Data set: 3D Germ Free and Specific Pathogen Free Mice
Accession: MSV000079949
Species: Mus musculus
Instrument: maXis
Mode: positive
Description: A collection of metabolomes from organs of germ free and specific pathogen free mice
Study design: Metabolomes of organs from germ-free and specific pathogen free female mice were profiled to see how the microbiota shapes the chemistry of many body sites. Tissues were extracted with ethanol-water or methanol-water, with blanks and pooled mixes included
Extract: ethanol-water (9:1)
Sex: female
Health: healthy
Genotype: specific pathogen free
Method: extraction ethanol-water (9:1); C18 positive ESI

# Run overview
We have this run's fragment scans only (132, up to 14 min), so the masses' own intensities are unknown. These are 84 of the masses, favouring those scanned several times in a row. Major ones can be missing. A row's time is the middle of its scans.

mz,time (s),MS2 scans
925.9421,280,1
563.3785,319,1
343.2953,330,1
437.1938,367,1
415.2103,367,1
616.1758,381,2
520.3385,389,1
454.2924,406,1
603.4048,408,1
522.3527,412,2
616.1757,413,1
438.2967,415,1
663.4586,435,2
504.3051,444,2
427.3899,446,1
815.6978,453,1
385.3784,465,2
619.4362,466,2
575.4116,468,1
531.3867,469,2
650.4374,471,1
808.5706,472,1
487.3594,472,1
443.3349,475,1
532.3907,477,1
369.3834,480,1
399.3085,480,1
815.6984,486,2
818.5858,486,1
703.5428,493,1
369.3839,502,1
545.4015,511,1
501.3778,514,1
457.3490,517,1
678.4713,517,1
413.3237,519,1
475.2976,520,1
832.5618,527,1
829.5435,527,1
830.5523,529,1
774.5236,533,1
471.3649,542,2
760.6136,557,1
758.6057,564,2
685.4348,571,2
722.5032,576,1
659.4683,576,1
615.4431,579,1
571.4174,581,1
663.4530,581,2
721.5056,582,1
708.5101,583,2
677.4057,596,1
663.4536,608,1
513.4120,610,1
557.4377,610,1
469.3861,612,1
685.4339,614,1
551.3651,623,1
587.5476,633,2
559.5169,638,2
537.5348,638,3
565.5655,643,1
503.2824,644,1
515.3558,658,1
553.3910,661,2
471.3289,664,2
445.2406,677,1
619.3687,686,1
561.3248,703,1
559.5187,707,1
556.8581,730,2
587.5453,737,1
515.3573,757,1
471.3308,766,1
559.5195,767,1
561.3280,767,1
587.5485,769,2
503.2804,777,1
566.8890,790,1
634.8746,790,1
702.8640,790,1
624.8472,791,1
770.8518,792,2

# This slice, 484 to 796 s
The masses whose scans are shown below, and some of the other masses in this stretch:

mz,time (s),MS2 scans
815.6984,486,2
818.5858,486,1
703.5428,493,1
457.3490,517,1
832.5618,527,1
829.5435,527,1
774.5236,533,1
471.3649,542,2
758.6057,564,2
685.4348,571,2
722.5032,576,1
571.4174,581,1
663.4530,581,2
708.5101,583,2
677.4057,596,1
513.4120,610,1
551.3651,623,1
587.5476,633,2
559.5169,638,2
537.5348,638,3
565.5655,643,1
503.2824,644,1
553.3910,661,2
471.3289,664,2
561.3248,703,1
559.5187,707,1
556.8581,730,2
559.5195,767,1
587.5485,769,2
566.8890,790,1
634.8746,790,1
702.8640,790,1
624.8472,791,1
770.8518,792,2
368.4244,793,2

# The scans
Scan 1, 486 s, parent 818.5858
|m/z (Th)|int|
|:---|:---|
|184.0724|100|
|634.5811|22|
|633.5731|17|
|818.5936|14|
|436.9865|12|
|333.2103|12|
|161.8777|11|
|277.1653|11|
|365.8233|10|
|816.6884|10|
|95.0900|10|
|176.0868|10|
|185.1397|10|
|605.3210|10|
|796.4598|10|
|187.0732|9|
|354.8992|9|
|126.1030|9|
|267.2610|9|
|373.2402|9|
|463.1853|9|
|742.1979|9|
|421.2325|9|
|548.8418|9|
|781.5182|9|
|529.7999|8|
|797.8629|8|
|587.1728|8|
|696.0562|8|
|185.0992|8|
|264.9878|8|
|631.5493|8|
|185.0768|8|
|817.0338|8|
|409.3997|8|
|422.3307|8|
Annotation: A weak lead: PC 36:2;O2, C44H84NO10P, [M+H]+. A better scan would help confirm this. (p = 0.58).
Annotated peaks: 184.0724: C5H15NO4P+; 187.0732: C5H16O5P+; 277.1653: C13H25O6+; 333.2103: C23H27NO+•; 421.2325: C20H38O7P+; 631.5493: C37H75O7+; 818.5936: precursor

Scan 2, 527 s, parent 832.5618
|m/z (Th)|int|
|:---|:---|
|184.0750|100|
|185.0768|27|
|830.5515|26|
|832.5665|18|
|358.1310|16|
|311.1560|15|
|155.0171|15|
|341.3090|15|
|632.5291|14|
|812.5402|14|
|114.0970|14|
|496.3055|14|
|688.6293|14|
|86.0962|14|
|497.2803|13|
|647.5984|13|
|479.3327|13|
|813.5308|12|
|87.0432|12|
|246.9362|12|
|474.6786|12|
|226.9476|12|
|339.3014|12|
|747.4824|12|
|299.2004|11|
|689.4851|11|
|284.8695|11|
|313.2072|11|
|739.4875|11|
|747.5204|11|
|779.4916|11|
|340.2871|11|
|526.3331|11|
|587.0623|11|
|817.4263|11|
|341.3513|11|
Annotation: No formula scored well. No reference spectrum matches.

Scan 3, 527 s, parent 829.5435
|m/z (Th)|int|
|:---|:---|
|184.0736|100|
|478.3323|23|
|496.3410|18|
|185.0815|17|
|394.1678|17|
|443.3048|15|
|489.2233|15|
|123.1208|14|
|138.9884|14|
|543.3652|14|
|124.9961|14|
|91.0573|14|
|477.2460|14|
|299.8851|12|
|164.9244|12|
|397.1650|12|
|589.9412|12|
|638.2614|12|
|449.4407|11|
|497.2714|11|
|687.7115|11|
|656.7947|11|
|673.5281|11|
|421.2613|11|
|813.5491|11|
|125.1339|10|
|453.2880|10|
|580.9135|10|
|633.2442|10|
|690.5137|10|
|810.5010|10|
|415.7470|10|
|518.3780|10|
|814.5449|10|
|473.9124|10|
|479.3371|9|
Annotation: Best ion formula, uncertain: C44H79NO11P+. What was isolated is the M+1 isotope of that ion. (p = 0.71)

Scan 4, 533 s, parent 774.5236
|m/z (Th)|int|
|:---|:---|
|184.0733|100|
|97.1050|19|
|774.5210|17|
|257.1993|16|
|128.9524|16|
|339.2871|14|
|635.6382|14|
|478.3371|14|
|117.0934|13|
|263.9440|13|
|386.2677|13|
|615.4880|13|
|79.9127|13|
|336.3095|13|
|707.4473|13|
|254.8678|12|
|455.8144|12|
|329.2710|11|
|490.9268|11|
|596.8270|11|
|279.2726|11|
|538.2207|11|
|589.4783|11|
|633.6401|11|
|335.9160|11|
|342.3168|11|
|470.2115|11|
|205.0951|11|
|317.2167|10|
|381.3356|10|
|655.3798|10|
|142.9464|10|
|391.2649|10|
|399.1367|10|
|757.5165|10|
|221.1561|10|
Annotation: Best ion formula, uncertain: C41H77NO10P+. A better scan would help confirm this.

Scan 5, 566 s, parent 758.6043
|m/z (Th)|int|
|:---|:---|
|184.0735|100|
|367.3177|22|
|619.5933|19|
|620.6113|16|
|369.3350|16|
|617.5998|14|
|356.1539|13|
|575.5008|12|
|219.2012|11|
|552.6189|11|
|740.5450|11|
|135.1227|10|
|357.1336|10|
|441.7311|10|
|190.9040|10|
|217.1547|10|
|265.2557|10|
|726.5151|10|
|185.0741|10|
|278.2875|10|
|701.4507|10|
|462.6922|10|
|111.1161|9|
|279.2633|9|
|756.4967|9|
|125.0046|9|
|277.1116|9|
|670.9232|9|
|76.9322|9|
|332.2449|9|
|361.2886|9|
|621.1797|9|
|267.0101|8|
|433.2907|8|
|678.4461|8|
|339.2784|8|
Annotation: Best ion formula, uncertain: C43H85NO7P+.
Annotated peaks: 111.1161: C8H15+; 184.0735: C5H15NO4P+; 369.3350: C23H45O3+; 575.5008: C37H67O4+; 617.5998: C38H82O3P+

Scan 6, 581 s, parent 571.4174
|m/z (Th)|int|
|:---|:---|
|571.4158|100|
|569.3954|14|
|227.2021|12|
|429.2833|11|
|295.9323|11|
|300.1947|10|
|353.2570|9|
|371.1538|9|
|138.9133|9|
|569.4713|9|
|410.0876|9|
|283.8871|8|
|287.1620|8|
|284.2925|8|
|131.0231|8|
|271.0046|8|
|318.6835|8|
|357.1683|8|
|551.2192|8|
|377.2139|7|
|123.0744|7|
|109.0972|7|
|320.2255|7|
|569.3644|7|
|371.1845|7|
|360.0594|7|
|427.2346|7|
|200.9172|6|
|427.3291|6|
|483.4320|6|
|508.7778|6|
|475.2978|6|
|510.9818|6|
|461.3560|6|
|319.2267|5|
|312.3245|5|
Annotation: Best ion formula, uncertain: C30H60NaO8+.

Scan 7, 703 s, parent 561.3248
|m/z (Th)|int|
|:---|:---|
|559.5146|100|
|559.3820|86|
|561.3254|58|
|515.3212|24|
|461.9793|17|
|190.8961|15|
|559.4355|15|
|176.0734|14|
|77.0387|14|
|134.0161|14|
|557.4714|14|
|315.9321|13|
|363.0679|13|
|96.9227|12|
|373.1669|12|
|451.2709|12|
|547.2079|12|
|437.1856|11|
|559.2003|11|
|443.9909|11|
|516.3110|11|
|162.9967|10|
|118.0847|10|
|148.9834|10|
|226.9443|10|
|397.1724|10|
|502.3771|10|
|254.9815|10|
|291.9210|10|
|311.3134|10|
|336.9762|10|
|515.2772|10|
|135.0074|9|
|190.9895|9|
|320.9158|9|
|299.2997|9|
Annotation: Losses from the precursor: CH2O2 to 515.3212. No formula scored well. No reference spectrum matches.

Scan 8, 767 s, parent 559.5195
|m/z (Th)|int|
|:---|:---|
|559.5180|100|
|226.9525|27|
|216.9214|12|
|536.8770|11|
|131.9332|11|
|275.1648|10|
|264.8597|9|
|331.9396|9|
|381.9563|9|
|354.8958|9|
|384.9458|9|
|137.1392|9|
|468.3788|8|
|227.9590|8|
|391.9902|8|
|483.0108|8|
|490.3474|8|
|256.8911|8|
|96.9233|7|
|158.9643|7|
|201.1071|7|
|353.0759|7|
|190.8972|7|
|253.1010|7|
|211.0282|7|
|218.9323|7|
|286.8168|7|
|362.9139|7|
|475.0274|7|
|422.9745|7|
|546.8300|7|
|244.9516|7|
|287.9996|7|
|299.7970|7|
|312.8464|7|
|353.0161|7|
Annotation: Reads as inorganic or metal-containing ion. (p = 0.65)

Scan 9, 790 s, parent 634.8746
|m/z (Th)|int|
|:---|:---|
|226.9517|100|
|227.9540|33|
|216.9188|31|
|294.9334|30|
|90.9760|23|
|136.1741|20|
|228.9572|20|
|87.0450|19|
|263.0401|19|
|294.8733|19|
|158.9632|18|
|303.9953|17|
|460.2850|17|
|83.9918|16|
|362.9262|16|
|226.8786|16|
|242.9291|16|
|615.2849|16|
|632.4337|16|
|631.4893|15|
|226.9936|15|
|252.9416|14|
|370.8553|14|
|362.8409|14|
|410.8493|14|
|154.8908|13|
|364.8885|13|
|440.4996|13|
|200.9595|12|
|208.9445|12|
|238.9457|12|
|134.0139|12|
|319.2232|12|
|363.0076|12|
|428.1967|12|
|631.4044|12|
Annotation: Reads as salt cluster ion. A better scan would help confirm this. (p = 0.77)

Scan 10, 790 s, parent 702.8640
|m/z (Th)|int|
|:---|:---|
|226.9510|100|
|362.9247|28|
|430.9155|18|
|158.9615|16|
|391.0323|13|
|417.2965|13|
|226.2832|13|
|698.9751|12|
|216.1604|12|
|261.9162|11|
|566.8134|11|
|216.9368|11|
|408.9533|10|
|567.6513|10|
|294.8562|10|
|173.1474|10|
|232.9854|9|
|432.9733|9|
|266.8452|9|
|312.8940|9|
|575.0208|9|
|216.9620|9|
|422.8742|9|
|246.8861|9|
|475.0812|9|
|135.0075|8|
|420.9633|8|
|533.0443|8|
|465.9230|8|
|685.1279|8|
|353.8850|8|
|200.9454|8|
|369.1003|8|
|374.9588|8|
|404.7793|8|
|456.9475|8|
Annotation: Reads as salt cluster ion. A better scan would help confirm this. (p = 0.89)

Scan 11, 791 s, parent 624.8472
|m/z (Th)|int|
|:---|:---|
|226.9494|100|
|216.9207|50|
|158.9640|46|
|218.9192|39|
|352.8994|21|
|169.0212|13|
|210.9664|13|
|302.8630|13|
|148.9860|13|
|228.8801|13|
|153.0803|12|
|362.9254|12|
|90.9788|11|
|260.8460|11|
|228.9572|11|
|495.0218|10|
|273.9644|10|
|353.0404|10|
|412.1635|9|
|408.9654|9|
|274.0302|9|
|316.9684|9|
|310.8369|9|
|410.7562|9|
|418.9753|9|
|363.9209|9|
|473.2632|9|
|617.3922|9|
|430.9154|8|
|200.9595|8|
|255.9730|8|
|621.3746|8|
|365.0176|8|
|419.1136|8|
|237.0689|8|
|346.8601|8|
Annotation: Reads as inorganic or metal-containing ion. (p = 0.65)

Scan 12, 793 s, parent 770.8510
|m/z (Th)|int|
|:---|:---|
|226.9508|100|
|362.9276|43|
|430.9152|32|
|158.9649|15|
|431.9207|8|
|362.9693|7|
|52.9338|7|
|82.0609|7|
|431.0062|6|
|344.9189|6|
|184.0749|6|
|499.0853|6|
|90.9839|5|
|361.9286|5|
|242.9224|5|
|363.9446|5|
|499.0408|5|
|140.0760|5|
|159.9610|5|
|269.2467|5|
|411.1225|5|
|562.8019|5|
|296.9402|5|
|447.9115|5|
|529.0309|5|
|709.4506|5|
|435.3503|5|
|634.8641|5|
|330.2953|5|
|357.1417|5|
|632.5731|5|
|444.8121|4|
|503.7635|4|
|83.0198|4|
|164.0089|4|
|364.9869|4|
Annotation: Reads as salt cluster ion. A better scan would help confirm this. (p = 0.88)

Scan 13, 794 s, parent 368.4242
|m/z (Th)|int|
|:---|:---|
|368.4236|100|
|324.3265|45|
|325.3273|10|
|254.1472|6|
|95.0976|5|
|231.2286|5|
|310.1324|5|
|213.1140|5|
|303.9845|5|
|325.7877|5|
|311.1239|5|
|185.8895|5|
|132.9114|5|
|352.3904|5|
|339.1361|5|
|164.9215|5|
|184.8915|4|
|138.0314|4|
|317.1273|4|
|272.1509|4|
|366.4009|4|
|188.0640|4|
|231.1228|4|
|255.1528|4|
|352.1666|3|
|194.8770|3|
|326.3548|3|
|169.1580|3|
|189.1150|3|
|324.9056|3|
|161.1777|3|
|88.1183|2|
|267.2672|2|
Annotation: Best ion formula, uncertain: C25H54N+. A better scan would help confirm this.

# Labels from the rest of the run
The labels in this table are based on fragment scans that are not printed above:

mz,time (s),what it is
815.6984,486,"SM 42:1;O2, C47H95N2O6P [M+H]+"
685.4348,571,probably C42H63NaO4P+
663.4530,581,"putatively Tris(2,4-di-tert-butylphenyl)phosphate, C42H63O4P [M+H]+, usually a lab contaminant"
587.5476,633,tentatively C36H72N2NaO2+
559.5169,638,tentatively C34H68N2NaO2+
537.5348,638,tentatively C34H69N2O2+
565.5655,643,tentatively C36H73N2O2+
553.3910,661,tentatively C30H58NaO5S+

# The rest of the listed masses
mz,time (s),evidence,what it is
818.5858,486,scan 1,"tentatively PC 36:2;O2, C44H84NO10P [M+H]+"
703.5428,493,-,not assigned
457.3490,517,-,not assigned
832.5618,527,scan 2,not assigned
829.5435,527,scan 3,perhaps an isotope peak of C44H79NO11P+
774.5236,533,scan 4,tentatively C41H77NO10P+
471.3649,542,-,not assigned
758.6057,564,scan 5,tentatively C43H85NO7P+
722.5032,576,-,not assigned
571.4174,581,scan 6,tentatively C30H60NaO8+
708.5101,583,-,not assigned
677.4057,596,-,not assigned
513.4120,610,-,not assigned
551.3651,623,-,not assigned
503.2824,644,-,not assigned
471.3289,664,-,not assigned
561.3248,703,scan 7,not assigned
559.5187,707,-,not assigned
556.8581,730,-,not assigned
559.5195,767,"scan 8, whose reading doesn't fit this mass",not assigned
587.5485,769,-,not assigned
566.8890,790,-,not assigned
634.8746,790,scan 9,probably a salt cluster ion
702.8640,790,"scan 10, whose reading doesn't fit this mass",not assigned
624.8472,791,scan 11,probably an inorganic or metal-containing ion
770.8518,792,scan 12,probably a salt cluster ion
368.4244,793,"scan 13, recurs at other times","tentatively C25H54N+ (perhaps background, or a peak's tail)"